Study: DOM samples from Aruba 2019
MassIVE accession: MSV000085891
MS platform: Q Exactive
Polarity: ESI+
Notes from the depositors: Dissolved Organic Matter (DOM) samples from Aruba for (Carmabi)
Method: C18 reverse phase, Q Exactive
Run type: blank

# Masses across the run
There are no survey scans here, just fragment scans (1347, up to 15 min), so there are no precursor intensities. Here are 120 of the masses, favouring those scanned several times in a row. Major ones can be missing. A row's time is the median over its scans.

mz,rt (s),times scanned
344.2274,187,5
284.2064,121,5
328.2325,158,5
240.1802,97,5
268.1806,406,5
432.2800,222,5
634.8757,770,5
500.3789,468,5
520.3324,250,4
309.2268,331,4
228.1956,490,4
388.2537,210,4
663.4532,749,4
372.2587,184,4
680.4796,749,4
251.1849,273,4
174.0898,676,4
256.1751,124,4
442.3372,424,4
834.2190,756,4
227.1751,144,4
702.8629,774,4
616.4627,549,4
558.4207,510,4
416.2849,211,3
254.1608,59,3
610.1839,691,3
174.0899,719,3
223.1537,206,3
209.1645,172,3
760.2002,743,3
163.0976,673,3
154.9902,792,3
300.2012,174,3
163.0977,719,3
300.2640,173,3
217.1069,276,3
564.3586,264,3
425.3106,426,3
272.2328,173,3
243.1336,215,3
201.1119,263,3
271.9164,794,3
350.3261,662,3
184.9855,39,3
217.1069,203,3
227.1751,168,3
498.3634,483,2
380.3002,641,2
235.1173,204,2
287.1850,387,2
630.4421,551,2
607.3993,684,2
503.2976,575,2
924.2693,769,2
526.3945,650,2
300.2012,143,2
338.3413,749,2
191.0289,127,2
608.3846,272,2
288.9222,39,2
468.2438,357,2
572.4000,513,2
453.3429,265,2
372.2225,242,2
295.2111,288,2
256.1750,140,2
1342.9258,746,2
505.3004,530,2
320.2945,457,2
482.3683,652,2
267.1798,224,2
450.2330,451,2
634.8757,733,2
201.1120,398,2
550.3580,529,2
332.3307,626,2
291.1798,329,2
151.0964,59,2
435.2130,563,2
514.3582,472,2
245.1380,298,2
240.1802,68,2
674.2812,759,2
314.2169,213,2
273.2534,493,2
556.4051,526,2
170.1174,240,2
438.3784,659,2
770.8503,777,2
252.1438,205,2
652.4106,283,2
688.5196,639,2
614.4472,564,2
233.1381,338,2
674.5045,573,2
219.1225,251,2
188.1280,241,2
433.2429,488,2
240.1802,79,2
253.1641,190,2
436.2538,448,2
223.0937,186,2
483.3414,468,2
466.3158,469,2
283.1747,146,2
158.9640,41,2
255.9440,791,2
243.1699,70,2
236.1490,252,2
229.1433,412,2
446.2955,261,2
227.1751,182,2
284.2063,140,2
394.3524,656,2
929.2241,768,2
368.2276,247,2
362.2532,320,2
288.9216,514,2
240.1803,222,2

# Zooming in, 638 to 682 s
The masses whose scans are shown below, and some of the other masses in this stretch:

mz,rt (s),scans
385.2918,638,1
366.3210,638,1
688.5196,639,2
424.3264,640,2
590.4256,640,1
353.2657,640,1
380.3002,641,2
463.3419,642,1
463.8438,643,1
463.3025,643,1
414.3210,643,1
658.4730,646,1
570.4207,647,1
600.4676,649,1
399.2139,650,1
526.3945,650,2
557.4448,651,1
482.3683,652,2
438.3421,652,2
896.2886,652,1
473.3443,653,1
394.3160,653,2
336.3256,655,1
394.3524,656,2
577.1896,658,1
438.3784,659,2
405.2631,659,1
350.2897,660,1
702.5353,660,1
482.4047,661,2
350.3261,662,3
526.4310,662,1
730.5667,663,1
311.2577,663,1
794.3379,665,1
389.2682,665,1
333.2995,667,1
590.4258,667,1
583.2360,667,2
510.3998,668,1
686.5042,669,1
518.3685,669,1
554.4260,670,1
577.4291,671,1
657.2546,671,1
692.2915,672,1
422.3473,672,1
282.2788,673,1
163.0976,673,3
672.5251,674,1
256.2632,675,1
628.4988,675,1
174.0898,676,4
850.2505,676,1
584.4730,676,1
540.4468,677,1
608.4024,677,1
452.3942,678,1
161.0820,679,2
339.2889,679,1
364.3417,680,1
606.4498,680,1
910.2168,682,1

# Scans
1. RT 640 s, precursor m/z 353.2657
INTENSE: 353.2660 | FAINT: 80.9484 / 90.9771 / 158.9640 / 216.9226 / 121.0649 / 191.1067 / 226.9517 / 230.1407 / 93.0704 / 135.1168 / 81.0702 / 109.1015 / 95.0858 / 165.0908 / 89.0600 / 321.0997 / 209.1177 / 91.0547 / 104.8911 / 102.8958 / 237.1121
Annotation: Fragments with one fitting formula: 135.1168 C10H15+, 121.0649 C8H9O+, 109.1015 C8H13+, 95.0858 C7H11+, 93.0704 C7H9+, 91.0547 C7H7+, 89.0600 C4H9O2+, 81.0702 C6H9+.

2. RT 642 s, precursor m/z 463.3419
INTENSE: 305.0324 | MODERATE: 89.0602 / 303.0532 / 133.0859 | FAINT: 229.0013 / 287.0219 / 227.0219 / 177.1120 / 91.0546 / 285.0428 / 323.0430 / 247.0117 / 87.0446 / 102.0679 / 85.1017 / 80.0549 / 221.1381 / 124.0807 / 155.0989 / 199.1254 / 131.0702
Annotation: Fragments with one fitting formula: 133.0859 C6H13O3+, 91.0546 C7H7+, 89.0602 C4H9O2+. Often a marker: 133.0859 (polyethylene glycol unit), 89.0602 (polyethylene glycol unit); isomers are possible.

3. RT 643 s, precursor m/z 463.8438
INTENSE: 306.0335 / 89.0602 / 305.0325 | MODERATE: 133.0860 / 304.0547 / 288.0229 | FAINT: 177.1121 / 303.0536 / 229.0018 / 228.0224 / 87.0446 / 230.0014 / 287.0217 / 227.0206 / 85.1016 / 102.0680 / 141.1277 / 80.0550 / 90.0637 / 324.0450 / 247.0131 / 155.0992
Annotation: Fragments with one fitting formula: 141.1277 C9H17O+, 133.0860 C6H13O3+, 89.0602 C4H9O2+, 87.0446 C4H7O2+, 85.1016 C6H13+. Often a marker: 133.0860 (polyethylene glycol unit), 89.0602 (polyethylene glycol unit); isomers are possible.

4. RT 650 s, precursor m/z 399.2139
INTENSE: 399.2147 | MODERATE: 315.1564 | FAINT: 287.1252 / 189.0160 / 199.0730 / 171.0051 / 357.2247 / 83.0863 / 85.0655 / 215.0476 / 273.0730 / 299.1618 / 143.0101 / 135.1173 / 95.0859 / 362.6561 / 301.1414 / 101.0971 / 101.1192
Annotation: Ranked ion formulas (unconfirmed): C17H36O8P+, score 0.63; C22H32NaO5+, score 0.15. The first would be C17H35O8P as [M+H]+. If C17H36O8P+: peaks explained: 315.1564 C12H28O7P+, 287.1252 C10H24O7P+, 199.0730 C6H16O5P+, 189.0160 C3H10O7P+, 171.0051 C3H8O6P+, 85.0655 C5H9O+, 83.0863 C6H11+.

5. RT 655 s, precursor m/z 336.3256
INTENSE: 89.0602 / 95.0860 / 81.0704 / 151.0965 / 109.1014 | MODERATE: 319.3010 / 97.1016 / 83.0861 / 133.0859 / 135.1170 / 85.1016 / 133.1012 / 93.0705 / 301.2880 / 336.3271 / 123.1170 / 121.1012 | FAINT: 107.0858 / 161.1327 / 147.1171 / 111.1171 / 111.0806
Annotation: Best ion formula, uncertain: C22H42NO+. (p = 0.87).
Annotated peaks: 336.3271: C22H42NO+ precursor; 161.1327: C12H17+; 147.1171: C11H15+; 135.1170: C10H15+; 133.1012: C10H13+; 123.1170: C9H15+; 121.1012: C9H13+; 111.1171: C8H15+; 111.0806: C7H11O+; 109.1014: C8H13+; 107.0858: C8H11+; 97.1016: C7H13+; 95.0860: C7H11+; 93.0705: C7H9+; 85.1016: C6H13+; 83.0861: C6H11+; 81.0704: C6H9+

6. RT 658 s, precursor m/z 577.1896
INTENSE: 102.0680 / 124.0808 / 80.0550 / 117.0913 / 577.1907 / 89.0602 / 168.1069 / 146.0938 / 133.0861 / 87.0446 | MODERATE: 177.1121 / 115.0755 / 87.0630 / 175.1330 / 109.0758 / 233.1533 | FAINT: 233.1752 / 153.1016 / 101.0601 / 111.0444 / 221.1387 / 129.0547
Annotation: Fragments with one fitting formula: 133.0861 C6H13O3+, 129.0547 C6H9O3+, 117.0913 C6H13O2+, 115.0755 C6H11O2+, 111.0444 C6H7O2+, 109.0758 C6H9N2+, 101.0601 C5H9O2+, 89.0602 C4H9O2+, 87.0446 C4H7O2+. Often a marker: 133.0861 (polyethylene glycol unit), 89.0602 (polyethylene glycol unit); isomers are possible.

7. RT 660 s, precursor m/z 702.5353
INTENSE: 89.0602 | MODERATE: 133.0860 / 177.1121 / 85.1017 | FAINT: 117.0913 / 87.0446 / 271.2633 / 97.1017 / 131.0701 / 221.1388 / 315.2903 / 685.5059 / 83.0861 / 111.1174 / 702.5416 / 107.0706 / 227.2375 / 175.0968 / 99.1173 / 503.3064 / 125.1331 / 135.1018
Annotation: Ion C35H76NO12+, likely [M+NH4]+ of C35H72O12; structure open. (p = 0.80). Likely class: Organooxygen compounds.
Annotated peaks: 702.5416: C35H76NO12+ precursor; 271.2633: C17H35O2+; 177.1121: C8H17O4+; 133.0860: C6H13O3+; 117.0913: C6H13O2+; 97.1017: C7H13+; 89.0602: C4H9O2+; 87.0446: C4H7O2+; 85.1017: C6H13+
Structure candidates for C35H72O12 [M+NH4]+, most likely first: CCCCCCCCCCCCCOCCOCCOCCOCCOCCOCCOCCOCCOCCOCCOCCO: 0.47; CC(C)CCCCCCCCCCOCCOCCOCCOCCOCCOCCOCCOCCOCCOCCOCCO: 0.04; something else: 0.49

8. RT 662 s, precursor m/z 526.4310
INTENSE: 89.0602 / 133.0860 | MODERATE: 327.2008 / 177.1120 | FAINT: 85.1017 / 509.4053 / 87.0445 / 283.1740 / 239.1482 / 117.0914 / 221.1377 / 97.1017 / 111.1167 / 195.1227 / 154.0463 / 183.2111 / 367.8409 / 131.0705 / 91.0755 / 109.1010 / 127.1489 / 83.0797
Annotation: Ion C27H60NO8+, likely [M+NH4]+ of C27H56O8; structure open. (p = 0.98). Likely class: Organooxygen compounds.
Annotated peaks: 509.4053: C27H57O8+; 327.2008: C14H31O8+; 87.0445: C4H7O2+; 85.1017: C6H13+
Structure candidates for C27H56O8 [M+NH4]+, most likely first: CCCCCCCCCCCCCOCCOCCOCCOCCOCCOCCOCCO: 0.19; CCCCCCCCCCCC(C)OCCOCCOCCOCCOCCOCCOCCO (in silico): 0.10; something else: 0.71

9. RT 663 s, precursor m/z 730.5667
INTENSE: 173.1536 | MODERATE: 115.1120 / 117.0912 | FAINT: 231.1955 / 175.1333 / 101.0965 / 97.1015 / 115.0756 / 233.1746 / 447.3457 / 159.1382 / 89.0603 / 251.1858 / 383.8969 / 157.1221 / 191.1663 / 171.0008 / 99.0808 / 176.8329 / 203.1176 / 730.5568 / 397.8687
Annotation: Ion C37H80NO12+, likely [M+NH4]+ of C37H76O12; structure open. (p = 0.91). Likely class: Organooxygen compounds.
Annotated peaks: 231.1955: C13H27O3+; 175.1333: C9H19O3+; 173.1536: C10H21O2+; 117.0912: C6H13O2+; 115.1120: C7H15O+; 115.0756: C6H11O2+; 101.0965: C6H13O+; 97.1015: C7H13+
Structure candidates for C37H76O12 [M+NH4]+, most likely first: CCCCOCC(C)OCC(C)OCC(C)OCC(C)OCC(C)OCC(C)OCC(C)OCC(C)OCC(C)OCC(C)OCC(C)O: 0.38; CCCCOC(C)COC(C)COC(C)COC(C)COC(C)COC(C)COC(C)COC(C)COC(C)COC(C)COC(C)CO: 0.13; CCCCOCCCOCCCOCCCOCCCOCCCOCCCOCCCOCCCOCCCOCCCOCCCO: 0.03; something else: 0.46

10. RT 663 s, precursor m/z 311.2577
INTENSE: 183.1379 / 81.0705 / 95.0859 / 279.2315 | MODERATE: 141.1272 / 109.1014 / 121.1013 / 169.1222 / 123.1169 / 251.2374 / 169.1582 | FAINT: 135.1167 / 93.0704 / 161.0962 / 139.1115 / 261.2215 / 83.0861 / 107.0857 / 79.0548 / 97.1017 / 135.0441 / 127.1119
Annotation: Likely the lipid FA 18:2;O methyl ester (C19H34O3, [M+H]+). (p = 0.80).
Annotated peaks: 279.2315: C18H31O2+; 261.2215: C18H29O+; 251.2374: C17H31O+; 183.1379: C11H19O2+; 169.1582: C11H21O+; 169.1222: C10H17O2+; 161.0962: C11H13O+; 141.1272: C9H17O+; 139.1115: C9H15O+; 135.1167: C10H15+; 127.1119: C8H15O+; 123.1169: C9H15+; 121.1013: C9H13+; 109.1014: C8H13+; 107.0857: C8H11+; 97.1017: C7H13+; 95.0859: C7H11+; 93.0704: C7H9+; 83.0861: C6H11+; 81.0705: C6H9+; 79.0548: C6H7+

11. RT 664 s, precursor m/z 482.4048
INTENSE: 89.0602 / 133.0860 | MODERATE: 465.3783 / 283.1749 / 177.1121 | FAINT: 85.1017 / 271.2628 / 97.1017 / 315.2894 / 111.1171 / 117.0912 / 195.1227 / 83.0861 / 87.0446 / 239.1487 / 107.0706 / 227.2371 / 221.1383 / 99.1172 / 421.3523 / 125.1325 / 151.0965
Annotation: Ion C25H56NO7+, likely [M+NH4]+ of C25H52O7; structure open. (p = 0.99). Likely class: Organooxygen compounds.
Annotated peaks: 465.3783: C25H53O7+; 283.1749: C12H27O7+; 85.1017: C6H13+

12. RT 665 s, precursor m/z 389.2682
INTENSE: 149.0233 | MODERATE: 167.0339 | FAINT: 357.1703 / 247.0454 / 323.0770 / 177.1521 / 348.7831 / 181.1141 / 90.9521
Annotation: Best ion formula, uncertain: C24H37O4+. (p = 0.73).
Annotated peaks: 167.0339: C8H7O4+; 149.0233: C8H5O3+
Structure candidates for C24H36O4 [M+H]+, most likely first: 2-hexadec-15-enoxycarbonylbenzoic acid, C=CCCCCCCCCCCCCCCOC(=O)c1ccccc1C(=O)O: 0.14; 2-[(E)-hexadec-14-enoxy]carbonylbenzoic acid, CC=CCCCCCCCCCCCCCOC(=O)c1ccccc1C(=O)O: 0.04; 2-[(E)-hexadec-8-enoxy]carbonylbenzoic acid, CCCCCCCC=CCCCCCCCOC(=O)c1ccccc1C(=O)O: 0.04; 2-[(E)-hexadec-10-enoxy]carbonylbenzoic acid, CCCCCC=CCCCCCCCCCOC(=O)c1ccccc1C(=O)O: 0.03; something else: 0.75

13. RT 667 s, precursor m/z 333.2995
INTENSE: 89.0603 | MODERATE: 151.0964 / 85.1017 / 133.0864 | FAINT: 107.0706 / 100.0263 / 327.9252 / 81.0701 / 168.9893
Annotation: Composition C19H41O4+; not identified further. (p = 1.00).
Annotated peaks: 151.0964: C6H15O4+; 85.1017: C6H13+

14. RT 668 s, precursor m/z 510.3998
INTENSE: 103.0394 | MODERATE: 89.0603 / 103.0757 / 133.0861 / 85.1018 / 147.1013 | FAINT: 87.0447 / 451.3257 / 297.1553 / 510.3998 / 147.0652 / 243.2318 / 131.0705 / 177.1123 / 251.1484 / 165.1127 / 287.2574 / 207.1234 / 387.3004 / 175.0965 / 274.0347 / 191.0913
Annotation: Ion C26H56NO8+, likely [M+NH4]+ of C26H52O8; structure open. (p = 0.92).
Annotated peaks: 510.3998: C26H56NO8+ precursor; 297.1553: C12H25O8+; 251.1484: C11H23O6+; 243.2318: C15H31O2+; 207.1234: C9H19O5+; 177.1123: C8H17O4+; 165.1127: C7H17O4+; 147.1013: C7H15O3+; 147.0652: C6H11O4+; 133.0861: C6H13O3+; 131.0705: C6H11O3+; 103.0757: C5H11O2+; 103.0394: C4H7O3+; 89.0603: C4H9O2+; 87.0447: C4H7O2+; 85.1018: C6H13+
Structure candidates for C26H52O8 [M+NH4]+, most likely first: CCCCCCCCCCCCCCOCCOCCOCCOCCOCCOCC(=O)O: 0.13; something else: 0.87

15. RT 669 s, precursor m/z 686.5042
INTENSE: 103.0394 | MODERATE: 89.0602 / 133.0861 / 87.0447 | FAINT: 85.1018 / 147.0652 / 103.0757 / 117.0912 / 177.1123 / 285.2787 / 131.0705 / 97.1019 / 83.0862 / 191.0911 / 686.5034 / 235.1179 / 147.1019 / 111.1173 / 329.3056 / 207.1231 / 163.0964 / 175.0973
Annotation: Ion C34H72NO12+, likely [M+NH4]+ of C34H68O12; structure open. (p = 0.96). Likely class: Carboxylic acids and derivatives.
Annotated peaks: 686.5034: C34H72NO12+ precursor; 285.2787: C18H37O2+; 191.0911: C8H15O5+; 177.1123: C8H17O4+; 147.0652: C6H11O4+; 133.0861: C6H13O3+; 131.0705: C6H11O3+; 117.0912: C6H13O2+; 103.0757: C5H11O2+; 103.0394: C4H7O3+; 97.1019: C7H13+; 89.0602: C4H9O2+; 87.0447: C4H7O2+; 85.1018: C6H13+; 83.0862: C6H11+
Structure candidates for C34H68O12 [M+NH4]+, most likely first: CCCCCCCCCCCCCCOCCOCCOCCOCCOCCOCCOCCOCCOCCOCC(=O)O: 0.11; CCCCCCCCCCOCCOCCOCCOCCOCCOCCOCCOCCOCCOCC(=O)OC(C)(C)C: 0.07; CCCCCCCCCCCCCCOC(=O)COCCOCCOCCOCCOCCOCCOCCOCCOCCO (in silico): 0.05; something else: 0.77

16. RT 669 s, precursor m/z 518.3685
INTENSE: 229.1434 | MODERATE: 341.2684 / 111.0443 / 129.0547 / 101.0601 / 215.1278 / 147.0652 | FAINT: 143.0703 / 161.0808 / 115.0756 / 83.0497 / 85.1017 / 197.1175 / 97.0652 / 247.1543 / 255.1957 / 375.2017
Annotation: Ion C27H52NO8+, likely [M+NH4]+ of C27H48O8; structure open. (p = 0.98).
Annotated peaks: 341.2684: C20H37O4+; 229.1434: C12H21O4+; 215.1278: C11H19O4+; 161.0808: C7H13O4+; 147.0652: C6H11O4+; 143.0703: C7H11O3+; 129.0547: C6H9O3+; 115.0756: C6H11O2+; 111.0443: C6H7O2+; 101.0601: C5H9O2+; 83.0497: C5H7O+

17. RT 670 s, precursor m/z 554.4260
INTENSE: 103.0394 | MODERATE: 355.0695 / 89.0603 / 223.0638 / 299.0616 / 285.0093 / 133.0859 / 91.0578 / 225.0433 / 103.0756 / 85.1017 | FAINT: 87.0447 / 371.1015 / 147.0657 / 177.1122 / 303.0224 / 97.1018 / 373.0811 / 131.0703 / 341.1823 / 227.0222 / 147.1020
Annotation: Fragments with one fitting formula: 147.1020 C7H15O3+, 147.0657 C6H11O4+, 133.0859 C6H13O3+, 131.0703 C6H11O3+, 103.0756 C5H11O2+, 103.0394 C4H7O3+, 89.0603 C4H9O2+, 85.1017 C6H13+. Often a marker: 133.0859 (polyethylene glycol unit), 89.0603 (polyethylene glycol unit); isomers are possible.

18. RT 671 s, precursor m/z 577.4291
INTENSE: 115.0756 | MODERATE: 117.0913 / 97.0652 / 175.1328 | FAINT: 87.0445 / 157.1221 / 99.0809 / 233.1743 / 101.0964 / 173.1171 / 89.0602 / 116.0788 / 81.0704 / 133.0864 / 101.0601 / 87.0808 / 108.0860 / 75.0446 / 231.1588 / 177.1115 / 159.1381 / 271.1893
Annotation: Ranked ion formulas (unconfirmed): C31H61O9+, score 0.21. Fragments with one fitting formula: 173.1171 C9H17O3+, 157.1221 C9H17O2+, 117.0913 C6H13O2+, 115.0756 C6H11O2+, 101.0964 C6H13O+, 99.0809 C6H11O+, 97.0652 C6H9O+, 87.0445 C4H7O2+.

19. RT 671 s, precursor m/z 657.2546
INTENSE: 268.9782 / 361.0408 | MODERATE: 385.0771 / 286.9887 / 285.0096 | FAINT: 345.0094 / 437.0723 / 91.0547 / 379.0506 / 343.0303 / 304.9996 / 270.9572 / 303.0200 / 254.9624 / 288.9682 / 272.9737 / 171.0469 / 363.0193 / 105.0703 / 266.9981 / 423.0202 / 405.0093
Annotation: Precursor ion composition C23H44ClF2N4O13+; no structure assigned.
Annotated peaks: 385.0771: C8H19ClFN4O10+; 379.0506: C8H16ClN4O11+

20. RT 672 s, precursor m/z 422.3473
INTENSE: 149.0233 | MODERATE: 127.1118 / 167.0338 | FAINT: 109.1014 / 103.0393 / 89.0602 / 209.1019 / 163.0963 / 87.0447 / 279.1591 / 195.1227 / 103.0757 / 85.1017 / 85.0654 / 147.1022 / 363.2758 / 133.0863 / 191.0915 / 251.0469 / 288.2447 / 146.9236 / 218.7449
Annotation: Fragments with one fitting formula: 167.0338 C8H7O4+, 127.1118 C8H15O+, 109.1014 C8H13+, 103.0393 C4H7O3+.

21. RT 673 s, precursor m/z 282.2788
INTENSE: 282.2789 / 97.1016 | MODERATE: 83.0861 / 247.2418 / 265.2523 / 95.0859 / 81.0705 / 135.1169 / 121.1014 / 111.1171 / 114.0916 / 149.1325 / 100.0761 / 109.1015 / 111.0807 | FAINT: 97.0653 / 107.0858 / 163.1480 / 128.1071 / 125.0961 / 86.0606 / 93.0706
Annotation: Composition C18H36NO+; not identified further. (p = 1.00). Likely class: Fatty Acyls. May be an in-source fragment.
Annotated peaks: 282.2789: C18H36NO+ precursor; 265.2523: C18H33O+; 247.2418: C18H31+; 149.1325: C11H17+; 135.1169: C10H15+; 128.1071: C7H14NO+; 125.0961: C8H13O+; 121.1014: C9H13+; 114.0916: C6H12NO+; 111.1171: C8H15+; 111.0807: C7H11O+; 109.1015: C8H13+; 107.0858: C8H11+; 100.0761: C5H10NO+; 97.1016: C7H13+; 97.0653: C6H9O+; 95.0859: C7H11+; 93.0706: C7H9+; 86.0606: C4H8NO+; 83.0861: C6H11+; 81.0705: C6H9+

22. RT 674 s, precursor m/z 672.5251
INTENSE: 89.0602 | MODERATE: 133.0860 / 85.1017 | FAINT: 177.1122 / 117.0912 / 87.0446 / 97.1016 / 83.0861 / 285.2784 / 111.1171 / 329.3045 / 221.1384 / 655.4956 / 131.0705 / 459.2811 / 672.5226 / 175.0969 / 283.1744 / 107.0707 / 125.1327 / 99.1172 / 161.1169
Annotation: Ion C34H74NO11+, likely [M+NH4]+ of C34H70O11; structure open. (p = 0.97). Likely class: Organooxygen compounds.
Annotated peaks: 672.5226: C34H74NO11+ precursor; 177.1122: C8H17O4+; 133.0860: C6H13O3+; 117.0912: C6H13O2+; 97.1016: C7H13+; 89.0602: C4H9O2+; 87.0446: C4H7O2+; 85.1017: C6H13+
Structure candidates for C34H70O11 [M+NH4]+, most likely first: CCCCCCCCCCCCCCOCCOCCOCCOCCOCCOCCOCCOCCOCCOCCO: 0.50; something else: 0.50

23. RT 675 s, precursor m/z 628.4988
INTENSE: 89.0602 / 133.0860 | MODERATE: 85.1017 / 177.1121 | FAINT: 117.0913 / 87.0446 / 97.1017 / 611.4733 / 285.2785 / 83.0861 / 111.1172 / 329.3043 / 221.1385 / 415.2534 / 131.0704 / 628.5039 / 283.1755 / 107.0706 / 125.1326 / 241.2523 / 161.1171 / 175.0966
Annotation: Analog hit: Polidocanol | CCCCCCCCCCCCOCCOCCOCCOCCOCCOCCOCCOCCOCCO | [M+NH4]+ | delta +28.0313 | +C2H4. Ion C32H70NO10+, neutral C32H66O10. Most simply C2H4 more (chain two carbons longer, or two methyls), position undetermined.
Annotated peaks: 628.5039: C32H70NO10+ precursor; 611.4733: C32H67O10+; 415.2534: C18H39O10+; 285.2785: C18H37O2+; 283.1755: C12H27O7+; 241.2523: C16H33O+; 221.1385: C10H21O5+; 177.1121: C8H17O4+; 175.0966: C8H15O4+; 161.1171: C8H17O3+; 133.0860: C6H13O3+; 131.0704: C6H11O3+; 125.1326: C9H17+; 117.0913: C6H13O2+; 111.1172: C8H15+; 107.0706: C4H11O3+; 97.1017: C7H13+; 89.0602: C4H9O2+; 87.0446: C4H7O2+; 85.1017: C6H13+; 83.0861: C6H11+

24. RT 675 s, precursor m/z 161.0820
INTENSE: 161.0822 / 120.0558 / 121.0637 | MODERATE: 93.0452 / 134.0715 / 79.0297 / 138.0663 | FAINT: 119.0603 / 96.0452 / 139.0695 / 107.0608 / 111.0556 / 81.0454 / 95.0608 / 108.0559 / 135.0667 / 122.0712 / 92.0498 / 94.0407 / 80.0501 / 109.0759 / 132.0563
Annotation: Composition C8H9N4+; not identified further. (p = 1.00).
Annotated peaks: 161.0822: C8H9N4+ precursor; 134.0715: C7H8N3+; 121.0637: C6H7N3+•; 120.0558: C6H6N3+; 119.0603: C7H7N2+; 93.0452: C5H5N2+; 79.0297: C4H3N2+

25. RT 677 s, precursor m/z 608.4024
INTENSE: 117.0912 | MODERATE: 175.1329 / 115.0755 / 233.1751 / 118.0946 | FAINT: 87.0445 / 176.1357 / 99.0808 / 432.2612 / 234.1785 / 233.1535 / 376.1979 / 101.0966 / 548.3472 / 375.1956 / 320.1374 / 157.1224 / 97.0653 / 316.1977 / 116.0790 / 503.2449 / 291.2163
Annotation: Fragments with one fitting formula: 117.0912 C6H13O2+, 115.0755 C6H11O2+, 101.0966 C6H13O+, 99.0808 C6H11O+, 87.0445 C4H7O2+.

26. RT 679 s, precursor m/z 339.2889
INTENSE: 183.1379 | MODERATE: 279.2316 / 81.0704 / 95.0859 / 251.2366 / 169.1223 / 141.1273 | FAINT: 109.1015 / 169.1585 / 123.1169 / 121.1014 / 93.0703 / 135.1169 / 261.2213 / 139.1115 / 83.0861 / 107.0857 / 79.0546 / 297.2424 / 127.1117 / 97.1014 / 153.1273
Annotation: Best ion formula, uncertain: C21H39O3+. (p = 0.73).
Annotated peaks: 279.2316: C18H31O2+; 261.2213: C18H29O+; 251.2366: C17H31O+; 183.1379: C11H19O2+; 169.1585: C11H21O+; 169.1223: C10H17O2+; 141.1273: C9H17O+; 135.1169: C10H15+; 123.1169: C9H15+; 121.1014: C9H13+; 109.1015: C8H13+; 95.0859: C7H11+; 93.0703: C7H9+; 81.0704: C6H9+

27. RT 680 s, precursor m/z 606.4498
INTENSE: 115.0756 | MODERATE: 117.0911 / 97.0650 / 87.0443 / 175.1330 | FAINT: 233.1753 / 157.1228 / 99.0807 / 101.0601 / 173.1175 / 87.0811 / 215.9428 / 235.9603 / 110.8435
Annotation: Ranked ion formulas (unconfirmed): C32H65NO7P+, score 0.23; C39H60NO4+, score 0.14. Fragments with one fitting formula: 157.1228 C9H17O2+, 117.0911 C6H13O2+, 115.0756 C6H11O2+, 99.0807 C6H11O+, 97.0650 C6H9O+, 87.0443 C4H7O2+.

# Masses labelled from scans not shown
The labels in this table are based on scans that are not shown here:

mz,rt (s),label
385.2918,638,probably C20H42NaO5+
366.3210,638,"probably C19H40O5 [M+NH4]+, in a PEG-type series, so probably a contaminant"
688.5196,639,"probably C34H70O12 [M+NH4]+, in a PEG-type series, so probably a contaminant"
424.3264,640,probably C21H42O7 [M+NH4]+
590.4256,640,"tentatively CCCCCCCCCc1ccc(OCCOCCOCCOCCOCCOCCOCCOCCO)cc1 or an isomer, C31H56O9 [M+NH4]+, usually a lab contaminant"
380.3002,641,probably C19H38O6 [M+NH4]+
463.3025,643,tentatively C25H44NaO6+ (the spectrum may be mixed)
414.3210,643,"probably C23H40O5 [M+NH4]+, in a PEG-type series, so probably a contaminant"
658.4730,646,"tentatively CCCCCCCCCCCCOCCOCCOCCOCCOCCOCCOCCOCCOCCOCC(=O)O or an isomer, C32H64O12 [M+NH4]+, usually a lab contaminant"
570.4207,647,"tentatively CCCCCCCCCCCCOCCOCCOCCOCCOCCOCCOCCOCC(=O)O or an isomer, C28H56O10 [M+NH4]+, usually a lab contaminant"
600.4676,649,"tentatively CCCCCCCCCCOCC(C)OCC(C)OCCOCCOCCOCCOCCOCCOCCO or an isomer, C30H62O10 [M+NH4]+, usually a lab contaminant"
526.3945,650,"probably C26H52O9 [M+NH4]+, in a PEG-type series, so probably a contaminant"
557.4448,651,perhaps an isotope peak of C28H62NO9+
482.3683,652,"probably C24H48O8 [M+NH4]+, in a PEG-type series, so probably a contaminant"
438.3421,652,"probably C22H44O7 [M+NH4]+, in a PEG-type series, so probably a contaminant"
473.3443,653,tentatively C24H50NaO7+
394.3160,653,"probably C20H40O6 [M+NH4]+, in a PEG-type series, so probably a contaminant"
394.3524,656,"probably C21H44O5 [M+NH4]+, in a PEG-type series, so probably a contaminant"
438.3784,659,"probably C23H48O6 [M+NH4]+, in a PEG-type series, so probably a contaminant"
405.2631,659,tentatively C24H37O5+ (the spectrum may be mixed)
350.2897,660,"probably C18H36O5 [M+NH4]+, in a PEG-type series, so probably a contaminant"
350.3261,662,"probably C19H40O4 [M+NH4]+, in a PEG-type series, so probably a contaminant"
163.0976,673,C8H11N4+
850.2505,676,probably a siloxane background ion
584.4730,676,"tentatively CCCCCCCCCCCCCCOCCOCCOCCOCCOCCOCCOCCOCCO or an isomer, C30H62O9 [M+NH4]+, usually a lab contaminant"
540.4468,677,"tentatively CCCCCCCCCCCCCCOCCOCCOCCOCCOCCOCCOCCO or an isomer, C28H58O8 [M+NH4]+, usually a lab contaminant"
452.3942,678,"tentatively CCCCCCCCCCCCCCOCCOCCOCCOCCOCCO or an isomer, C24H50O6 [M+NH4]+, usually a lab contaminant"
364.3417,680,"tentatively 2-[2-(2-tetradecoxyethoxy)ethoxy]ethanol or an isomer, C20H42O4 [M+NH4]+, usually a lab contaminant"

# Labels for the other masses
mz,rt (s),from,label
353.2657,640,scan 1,no label
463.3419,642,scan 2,no label
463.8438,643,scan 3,no label
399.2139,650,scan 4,no label
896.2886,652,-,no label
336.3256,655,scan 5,tentatively C22H42NO+
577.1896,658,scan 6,no label
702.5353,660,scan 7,"probably C35H72O12 [M+NH4]+, in a PEG-type series, so probably a contaminant"
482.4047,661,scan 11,"probably C25H52O7 [M+NH4]+, in a PEG-type series, so probably a contaminant"
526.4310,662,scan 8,"probably C27H56O8 [M+NH4]+, in a PEG-type series, so probably a contaminant"
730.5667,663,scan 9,probably C37H76O12 [M+NH4]+
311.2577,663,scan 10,"likely FA 18:2;O methyl ester, C19H34O3 [M+H]+"
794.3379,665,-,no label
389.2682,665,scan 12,tentatively C24H37O4+
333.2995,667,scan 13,C19H41O4+
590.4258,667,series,"likely a PEG-type polymer or detergent, in a series 44.026 Da apart in neutral mass"
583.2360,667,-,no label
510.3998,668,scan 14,probably C26H52O8 [M+NH4]+
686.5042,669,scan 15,probably C34H68O12 [M+NH4]+
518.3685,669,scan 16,probably C27H48O8 [M+NH4]+
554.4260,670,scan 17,no label
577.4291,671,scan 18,no label
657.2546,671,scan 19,C23H44ClF2N4O13+
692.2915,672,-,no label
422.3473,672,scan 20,no label
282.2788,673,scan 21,C18H36NO+
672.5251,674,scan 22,"probably C34H70O11 [M+NH4]+, in a PEG-type series, so probably a contaminant"
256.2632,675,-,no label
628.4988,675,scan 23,"probably C32H66O10 [M+NH4]+, in a PEG-type series, so probably a contaminant"
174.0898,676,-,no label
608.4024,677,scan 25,no label
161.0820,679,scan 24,C8H9N4+
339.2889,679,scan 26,tentatively C21H39O3+
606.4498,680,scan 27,no label
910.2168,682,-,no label